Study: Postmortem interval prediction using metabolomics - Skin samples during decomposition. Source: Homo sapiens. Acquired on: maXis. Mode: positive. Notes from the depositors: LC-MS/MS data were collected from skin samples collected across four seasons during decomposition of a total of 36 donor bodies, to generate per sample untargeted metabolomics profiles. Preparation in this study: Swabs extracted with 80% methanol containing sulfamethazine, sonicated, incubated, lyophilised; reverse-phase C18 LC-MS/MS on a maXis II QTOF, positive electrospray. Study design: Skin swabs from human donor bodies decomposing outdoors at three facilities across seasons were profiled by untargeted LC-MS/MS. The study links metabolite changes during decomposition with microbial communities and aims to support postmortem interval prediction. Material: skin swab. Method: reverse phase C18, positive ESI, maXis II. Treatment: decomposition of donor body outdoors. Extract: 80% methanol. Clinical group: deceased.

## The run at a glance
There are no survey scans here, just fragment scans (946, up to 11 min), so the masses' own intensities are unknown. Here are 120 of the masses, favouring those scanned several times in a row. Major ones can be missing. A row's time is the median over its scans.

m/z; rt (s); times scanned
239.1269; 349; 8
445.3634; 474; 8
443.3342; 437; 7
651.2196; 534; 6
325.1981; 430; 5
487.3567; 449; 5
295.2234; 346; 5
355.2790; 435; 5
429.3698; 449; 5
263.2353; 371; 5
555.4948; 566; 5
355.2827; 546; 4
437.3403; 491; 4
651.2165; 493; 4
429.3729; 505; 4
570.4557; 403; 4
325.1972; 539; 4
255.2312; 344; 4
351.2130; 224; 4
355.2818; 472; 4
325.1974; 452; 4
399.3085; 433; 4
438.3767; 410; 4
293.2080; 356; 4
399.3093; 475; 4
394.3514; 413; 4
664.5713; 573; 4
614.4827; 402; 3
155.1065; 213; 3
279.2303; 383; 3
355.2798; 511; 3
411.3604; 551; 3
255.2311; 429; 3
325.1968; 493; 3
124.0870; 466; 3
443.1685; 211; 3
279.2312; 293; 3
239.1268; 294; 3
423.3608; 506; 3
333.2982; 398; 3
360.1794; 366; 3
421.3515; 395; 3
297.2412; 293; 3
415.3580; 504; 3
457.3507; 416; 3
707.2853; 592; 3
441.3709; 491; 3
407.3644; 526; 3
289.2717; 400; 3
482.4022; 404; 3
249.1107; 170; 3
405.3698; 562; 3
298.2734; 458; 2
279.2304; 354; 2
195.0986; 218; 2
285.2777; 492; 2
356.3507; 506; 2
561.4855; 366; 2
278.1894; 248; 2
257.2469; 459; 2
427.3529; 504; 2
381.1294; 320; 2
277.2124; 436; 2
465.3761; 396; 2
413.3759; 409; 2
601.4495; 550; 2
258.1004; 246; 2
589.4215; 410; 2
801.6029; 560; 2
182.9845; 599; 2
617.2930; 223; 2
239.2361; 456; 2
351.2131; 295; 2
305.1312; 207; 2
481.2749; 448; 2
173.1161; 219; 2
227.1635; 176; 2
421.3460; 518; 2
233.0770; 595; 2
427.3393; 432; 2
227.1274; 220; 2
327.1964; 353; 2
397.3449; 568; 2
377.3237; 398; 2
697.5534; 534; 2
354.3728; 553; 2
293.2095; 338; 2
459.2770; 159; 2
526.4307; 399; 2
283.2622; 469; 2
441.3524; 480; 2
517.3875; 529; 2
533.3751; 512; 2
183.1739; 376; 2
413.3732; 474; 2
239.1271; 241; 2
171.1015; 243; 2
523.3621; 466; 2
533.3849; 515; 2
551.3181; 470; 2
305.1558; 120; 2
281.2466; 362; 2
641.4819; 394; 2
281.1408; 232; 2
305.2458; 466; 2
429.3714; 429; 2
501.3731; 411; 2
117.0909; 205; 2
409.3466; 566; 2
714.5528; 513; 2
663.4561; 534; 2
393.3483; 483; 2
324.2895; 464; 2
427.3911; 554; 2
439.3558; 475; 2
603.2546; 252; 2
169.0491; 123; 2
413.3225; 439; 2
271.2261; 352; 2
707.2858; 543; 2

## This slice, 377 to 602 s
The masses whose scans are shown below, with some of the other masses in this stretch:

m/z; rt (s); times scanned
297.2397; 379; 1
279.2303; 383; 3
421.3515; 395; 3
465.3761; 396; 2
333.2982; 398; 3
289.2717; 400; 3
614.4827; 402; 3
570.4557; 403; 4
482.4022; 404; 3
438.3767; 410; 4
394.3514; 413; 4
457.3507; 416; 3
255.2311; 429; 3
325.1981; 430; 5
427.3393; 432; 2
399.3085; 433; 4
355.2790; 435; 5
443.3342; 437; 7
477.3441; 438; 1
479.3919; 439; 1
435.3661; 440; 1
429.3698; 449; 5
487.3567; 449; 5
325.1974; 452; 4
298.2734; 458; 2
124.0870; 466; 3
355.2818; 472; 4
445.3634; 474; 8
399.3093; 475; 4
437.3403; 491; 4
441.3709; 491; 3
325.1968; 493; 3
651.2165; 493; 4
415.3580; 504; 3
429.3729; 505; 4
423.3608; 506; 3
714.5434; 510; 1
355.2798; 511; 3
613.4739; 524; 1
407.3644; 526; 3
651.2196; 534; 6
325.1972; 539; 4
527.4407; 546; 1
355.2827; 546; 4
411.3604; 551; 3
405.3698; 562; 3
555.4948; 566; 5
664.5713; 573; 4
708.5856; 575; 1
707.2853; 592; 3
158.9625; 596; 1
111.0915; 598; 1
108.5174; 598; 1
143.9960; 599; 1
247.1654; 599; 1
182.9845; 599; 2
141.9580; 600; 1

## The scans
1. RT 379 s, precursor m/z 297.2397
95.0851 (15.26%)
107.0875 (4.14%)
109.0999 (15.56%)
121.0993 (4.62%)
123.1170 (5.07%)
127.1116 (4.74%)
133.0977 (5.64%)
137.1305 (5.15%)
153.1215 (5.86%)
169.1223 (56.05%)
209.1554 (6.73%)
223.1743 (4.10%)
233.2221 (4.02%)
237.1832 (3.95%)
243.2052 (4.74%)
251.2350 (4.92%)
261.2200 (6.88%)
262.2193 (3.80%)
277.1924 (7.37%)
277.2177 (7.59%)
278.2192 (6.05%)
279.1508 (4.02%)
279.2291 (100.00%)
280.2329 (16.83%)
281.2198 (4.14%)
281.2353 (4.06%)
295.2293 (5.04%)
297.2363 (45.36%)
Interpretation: Likely formula C18H32O3 ([M+H]+, ion C18H33O3+). Estimated probability 0.79.
Annotated peaks:
  95.0851 C7H11+
  109.0999 C8H13+
  123.1170 C9H15+
  127.1116 C8H15O+
  169.1223 C10H17O2+
  209.1554 C13H21O2+
  251.2350 C17H31O+
  261.2200 C18H29O+
  279.2291 C18H31O2+

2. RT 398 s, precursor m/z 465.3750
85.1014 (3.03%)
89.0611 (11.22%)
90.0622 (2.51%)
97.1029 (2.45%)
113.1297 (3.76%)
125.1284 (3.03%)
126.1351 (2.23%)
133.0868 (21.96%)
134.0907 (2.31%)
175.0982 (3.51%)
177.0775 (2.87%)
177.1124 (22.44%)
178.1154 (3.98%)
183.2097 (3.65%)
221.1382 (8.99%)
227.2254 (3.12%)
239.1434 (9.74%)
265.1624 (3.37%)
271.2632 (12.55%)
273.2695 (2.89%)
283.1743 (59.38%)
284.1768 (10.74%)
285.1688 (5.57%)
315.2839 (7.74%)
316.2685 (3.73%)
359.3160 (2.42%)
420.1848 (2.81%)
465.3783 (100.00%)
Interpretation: Likely formula C25H52O7 ([M+H]+, ion C25H53O7+). Estimated probability 0.94. Class: Organooxygen compounds.
Possible structures for C25H52O7 [M+H]+ (probability):
  CCCCCCCCCCCCCOCCOCCOCCOCCOCCOCCO (0.21)
  CC(C)CCCCCCCCCCOCCOCCOCCOCCOCCOCCO (0.12)
  none of these (0.67)
Annotated peaks:
  85.1014 C6H13+
  97.1029 C7H13+
  175.0982 C8H15O4+
  177.0775 C7H13O5+
  183.2097 C13H27+
  265.1624 C12H25O6+
  271.2632 C17H35O2+
  283.1743 C12H27O7+
  359.3160 C21H43O4+
  465.3783 precursor

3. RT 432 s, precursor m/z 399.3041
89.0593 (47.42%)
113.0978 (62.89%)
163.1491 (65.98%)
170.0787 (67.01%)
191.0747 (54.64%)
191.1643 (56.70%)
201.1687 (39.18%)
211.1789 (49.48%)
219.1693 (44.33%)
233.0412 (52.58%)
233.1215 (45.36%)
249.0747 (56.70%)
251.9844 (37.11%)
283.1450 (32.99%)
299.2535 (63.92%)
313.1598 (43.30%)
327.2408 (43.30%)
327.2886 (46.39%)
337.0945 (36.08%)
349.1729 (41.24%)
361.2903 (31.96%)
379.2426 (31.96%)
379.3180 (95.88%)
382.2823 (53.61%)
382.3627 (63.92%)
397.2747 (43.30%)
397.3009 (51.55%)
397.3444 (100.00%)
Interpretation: Small ions: 163.1491 C12H19+, 113.0978 C7H13O+, 89.0593 C4H9O2+. Commonly read as 89.0593 (polyethylene glycol unit), though other structures fit. Formula: undetermined. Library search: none.

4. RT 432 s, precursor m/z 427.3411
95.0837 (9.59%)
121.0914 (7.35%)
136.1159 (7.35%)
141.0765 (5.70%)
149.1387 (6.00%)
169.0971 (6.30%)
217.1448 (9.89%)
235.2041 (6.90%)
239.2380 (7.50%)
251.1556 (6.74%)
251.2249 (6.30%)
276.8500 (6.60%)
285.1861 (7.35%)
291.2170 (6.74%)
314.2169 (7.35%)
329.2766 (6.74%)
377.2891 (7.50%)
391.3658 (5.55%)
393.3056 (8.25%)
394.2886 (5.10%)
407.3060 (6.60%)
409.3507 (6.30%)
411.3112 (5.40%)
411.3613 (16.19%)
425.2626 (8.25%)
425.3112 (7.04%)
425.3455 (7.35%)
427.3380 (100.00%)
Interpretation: Losses from the precursor: HCl to 391.3658. Small ions: 149.1387 C5H17N4O+. Formula: undetermined. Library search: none.

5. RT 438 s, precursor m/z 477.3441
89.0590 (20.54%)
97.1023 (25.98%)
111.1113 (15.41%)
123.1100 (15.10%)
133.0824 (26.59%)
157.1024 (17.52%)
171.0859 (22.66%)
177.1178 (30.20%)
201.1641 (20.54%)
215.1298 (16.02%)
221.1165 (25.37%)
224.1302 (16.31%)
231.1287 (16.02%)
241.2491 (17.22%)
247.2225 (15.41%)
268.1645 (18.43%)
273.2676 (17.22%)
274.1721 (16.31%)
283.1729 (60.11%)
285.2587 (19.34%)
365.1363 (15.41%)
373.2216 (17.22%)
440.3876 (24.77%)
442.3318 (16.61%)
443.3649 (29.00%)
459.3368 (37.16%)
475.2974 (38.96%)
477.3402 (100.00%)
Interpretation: Losses from the precursor: H2O to 459.3368. Small ions: 97.1023 C7H13+, 89.0590 C4H9O2+. Commonly read as 89.0590 (polyethylene glycol unit), though other structures fit. Formula: undetermined. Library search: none.

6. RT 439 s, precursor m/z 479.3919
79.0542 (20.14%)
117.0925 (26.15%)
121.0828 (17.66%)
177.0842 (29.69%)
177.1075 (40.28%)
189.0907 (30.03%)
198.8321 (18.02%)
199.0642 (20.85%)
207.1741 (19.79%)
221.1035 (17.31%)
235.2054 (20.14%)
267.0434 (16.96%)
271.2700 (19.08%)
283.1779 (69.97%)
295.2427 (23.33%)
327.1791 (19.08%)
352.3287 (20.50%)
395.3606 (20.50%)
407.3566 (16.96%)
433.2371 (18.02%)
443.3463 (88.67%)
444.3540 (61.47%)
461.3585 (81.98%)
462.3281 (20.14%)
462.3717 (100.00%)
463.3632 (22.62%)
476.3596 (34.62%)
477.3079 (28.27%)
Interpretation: Tentative composition C26H55O7+. This ion alone may not settle the call.

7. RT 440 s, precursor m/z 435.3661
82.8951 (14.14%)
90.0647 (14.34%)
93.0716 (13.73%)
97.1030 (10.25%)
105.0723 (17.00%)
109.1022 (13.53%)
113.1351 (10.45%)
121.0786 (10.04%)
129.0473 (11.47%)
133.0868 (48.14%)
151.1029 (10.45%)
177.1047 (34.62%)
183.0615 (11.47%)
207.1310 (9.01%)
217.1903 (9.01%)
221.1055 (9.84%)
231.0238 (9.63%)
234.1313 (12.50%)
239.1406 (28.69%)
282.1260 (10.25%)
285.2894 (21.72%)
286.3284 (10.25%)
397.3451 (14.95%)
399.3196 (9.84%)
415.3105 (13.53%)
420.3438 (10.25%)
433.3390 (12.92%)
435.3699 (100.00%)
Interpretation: Small ions: 109.1022 C8H13+, 97.1030 C7H13+, 93.0716 C7H9+. Formula: undetermined. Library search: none.

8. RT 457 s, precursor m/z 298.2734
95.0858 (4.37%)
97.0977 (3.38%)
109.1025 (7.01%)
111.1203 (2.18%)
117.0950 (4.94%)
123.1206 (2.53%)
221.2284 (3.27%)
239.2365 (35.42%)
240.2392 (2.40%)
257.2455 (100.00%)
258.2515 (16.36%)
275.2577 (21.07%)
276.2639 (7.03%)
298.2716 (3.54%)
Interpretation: Ion formula C18H36NO2+; adduct and structure open. Estimated probability 0.95.
Annotated peaks:
  95.0858 C7H11+
  109.1025 C8H13+
  239.2365 C16H31O+
  257.2455 C16H33O2+
  298.2716 precursor

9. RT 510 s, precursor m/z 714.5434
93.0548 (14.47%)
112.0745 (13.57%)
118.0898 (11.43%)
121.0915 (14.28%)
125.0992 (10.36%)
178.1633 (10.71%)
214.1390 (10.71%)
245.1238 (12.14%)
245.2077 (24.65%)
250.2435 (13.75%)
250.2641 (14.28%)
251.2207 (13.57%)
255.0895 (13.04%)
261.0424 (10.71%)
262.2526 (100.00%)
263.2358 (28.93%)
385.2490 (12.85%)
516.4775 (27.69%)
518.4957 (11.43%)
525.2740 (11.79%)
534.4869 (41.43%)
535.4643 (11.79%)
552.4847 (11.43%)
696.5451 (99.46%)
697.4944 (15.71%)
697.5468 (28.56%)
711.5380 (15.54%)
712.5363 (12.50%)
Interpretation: A weak lead: HexCer 34:2;O3, C40H75NO9, [M+H]+. Estimated probability 0.64.
Annotated peaks:
  93.0548 C3H9O3+
  112.0745 C6H10NO+
  262.2526 C18H32N+
  263.2358 C18H31O+
  385.2490 C28H33O+
  516.4775 C34H62NO2+
  518.4957 C34H64NO2+
  534.4869 C34H64NO3+
  696.5451 C40H74NO8+

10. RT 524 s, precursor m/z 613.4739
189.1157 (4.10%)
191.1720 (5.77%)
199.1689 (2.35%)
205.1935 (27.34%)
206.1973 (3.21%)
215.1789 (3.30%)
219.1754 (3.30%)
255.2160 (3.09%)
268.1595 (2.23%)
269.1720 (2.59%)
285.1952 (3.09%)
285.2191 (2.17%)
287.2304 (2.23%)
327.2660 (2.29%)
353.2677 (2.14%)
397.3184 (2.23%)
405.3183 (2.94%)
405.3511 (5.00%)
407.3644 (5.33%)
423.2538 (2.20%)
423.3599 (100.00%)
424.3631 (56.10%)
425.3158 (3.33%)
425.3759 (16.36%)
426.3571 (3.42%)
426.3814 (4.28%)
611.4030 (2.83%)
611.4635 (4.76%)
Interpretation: Likely formula C39H62O5 ([M+H]+, ion C39H63O5+). What was isolated is the M+2 isotope of that ion. Estimated probability 0.74.

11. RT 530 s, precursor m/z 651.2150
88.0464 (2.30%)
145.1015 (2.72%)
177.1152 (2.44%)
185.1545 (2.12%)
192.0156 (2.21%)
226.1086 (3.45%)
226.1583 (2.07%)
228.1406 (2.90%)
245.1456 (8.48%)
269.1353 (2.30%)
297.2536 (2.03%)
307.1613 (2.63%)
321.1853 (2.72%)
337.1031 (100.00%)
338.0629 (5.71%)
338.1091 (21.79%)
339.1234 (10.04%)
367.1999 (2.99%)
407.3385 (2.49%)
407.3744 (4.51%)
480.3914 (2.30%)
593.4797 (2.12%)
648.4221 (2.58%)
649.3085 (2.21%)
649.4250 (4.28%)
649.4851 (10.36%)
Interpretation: Ion formula C36H36NaO10+; adduct and structure open. Estimated probability 0.98.

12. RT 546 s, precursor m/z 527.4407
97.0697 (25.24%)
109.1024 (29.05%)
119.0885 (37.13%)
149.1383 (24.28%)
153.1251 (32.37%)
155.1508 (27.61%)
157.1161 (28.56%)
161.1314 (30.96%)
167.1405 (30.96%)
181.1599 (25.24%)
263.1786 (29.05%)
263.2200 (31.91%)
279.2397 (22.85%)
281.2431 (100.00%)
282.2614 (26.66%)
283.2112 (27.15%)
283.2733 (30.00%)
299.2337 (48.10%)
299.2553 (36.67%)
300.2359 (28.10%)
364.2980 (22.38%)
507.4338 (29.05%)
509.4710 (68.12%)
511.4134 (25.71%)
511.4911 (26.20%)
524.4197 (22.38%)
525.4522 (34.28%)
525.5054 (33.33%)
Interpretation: Losses from the precursor: HF to 507.4338. Small ions: 149.1383 C5H17N4O+, 109.1024 C8H13+. Formula: undetermined. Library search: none.

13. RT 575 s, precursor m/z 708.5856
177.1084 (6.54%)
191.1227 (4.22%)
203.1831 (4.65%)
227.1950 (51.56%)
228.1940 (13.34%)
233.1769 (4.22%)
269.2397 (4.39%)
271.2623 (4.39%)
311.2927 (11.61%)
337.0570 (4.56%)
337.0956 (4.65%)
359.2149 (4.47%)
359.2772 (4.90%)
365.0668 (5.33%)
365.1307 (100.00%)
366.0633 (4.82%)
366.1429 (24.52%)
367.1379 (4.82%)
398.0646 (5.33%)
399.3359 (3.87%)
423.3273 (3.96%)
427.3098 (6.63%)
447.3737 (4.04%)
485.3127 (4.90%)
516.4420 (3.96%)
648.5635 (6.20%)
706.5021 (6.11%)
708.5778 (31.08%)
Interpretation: Formula candidates: C39H83NO7P+, score 0.21. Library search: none.

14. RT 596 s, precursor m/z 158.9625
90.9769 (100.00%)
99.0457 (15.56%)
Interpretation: Likely salt cluster ion. A better scan would help confirm this. Estimated probability 0.95.

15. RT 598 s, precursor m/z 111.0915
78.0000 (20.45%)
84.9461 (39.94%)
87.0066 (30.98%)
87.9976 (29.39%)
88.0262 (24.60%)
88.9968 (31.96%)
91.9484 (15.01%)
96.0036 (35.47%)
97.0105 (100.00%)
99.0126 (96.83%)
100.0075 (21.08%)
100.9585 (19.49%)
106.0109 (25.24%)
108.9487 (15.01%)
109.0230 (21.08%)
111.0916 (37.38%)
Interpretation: Tentative composition C6H11N2+. The call may need more than this one scan. Some main peaks are unassigned, so the spectrum may be mixed.

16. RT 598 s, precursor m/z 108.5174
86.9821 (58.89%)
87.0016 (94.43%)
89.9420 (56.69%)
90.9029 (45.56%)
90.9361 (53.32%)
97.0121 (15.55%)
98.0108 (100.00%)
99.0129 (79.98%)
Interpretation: Likely inorganic or metal-containing ion. A better scan would help confirm this. Estimated probability 0.72.

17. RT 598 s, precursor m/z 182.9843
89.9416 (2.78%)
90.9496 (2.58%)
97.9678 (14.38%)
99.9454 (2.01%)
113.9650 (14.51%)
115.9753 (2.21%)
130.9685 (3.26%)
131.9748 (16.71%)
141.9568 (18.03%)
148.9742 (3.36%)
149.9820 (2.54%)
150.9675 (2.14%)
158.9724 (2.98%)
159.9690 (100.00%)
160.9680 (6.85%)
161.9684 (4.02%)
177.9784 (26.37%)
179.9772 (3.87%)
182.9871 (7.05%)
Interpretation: Likely inorganic or metal-containing ion. Estimated probability 0.80.

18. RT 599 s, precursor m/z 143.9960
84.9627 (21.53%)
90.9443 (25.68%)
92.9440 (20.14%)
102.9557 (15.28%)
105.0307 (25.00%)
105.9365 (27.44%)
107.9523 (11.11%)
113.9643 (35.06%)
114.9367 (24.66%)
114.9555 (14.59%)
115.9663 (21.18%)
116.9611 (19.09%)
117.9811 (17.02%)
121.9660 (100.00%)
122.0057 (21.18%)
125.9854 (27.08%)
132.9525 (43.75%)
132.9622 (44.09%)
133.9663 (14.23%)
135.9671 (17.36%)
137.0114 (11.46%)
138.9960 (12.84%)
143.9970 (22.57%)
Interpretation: Losses from the precursor: H2O to 125.9854, C2H4 to 115.9663. Formula: undetermined. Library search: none.

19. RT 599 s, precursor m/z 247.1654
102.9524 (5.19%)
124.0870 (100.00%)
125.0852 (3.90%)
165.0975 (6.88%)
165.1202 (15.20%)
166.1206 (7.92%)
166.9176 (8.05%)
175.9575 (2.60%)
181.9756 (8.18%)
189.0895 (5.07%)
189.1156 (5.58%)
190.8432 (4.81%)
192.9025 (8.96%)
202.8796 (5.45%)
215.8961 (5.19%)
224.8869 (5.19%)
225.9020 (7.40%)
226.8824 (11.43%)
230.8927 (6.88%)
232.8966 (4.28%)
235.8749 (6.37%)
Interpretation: Tentative composition C12H19N6+. A better scan would help confirm this. Estimated probability 0.83.
Annotated peaks:
  124.0870 C6H10N3+
  189.0895 C8H9N6+
  189.1156 C10H13N4+

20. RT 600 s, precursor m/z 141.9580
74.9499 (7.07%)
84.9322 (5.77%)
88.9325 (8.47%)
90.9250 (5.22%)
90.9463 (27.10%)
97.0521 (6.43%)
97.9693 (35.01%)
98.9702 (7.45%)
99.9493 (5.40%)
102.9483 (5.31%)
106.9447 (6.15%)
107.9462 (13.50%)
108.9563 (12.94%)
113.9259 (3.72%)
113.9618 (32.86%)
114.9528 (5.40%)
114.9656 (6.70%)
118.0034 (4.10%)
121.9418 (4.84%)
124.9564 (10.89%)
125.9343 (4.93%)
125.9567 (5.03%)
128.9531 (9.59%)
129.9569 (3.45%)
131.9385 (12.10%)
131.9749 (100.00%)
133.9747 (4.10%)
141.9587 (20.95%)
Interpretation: Likely inorganic or metal-containing ion. A better scan would help confirm this. Estimated probability 0.77.

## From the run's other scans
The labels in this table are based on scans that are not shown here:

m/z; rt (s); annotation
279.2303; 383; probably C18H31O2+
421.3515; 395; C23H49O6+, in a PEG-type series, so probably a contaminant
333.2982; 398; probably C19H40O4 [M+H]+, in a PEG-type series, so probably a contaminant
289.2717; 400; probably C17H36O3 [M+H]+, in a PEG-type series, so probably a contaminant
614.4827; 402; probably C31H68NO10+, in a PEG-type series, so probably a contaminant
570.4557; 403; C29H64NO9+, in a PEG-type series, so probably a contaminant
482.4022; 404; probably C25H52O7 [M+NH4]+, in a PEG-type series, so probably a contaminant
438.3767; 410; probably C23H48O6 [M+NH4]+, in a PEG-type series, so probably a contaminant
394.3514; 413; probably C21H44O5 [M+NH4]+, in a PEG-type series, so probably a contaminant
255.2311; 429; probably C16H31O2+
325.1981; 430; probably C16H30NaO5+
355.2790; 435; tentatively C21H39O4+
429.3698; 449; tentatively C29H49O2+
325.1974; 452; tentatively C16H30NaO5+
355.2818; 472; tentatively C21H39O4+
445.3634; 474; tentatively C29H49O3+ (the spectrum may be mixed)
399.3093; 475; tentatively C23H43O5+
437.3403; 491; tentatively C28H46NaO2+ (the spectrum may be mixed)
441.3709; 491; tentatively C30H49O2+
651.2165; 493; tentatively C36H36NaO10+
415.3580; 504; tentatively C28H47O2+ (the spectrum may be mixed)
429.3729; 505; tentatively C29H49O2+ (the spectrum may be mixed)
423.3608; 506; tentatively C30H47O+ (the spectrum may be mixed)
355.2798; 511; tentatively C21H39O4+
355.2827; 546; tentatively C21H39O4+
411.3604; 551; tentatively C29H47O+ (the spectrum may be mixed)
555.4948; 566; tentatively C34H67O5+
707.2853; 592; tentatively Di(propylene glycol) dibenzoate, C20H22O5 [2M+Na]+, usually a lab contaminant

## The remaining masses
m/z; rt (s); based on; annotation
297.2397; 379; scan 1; probably C18H32O3 [M+H]+
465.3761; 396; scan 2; probably C25H52O7 [M+H]+, in a PEG-type series, so probably a contaminant
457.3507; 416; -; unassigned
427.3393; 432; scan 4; unassigned
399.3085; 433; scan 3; unassigned
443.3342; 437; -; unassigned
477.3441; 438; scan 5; unassigned
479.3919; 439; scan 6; tentatively C26H55O7+
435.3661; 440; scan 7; unassigned
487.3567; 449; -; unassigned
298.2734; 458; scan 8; C18H36NO2+
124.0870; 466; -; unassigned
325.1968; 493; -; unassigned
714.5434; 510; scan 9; tentatively HexCer 34:2;O3, C40H75NO9 [M+H]+
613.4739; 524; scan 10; perhaps an isotope peak of C39H63O5+
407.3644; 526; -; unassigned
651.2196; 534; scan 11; C36H36NaO10+
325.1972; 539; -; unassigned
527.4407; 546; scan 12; unassigned
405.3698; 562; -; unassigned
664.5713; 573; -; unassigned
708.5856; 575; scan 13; unassigned
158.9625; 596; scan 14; probably a salt cluster ion
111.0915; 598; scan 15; tentatively C6H11N2+ (the spectrum may be mixed)
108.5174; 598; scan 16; probably an inorganic or metal-containing ion
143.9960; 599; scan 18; unassigned
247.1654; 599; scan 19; tentatively C12H19N6+
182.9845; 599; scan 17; probably an inorganic or metal-containing ion
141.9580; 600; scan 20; probably an inorganic or metal-containing ion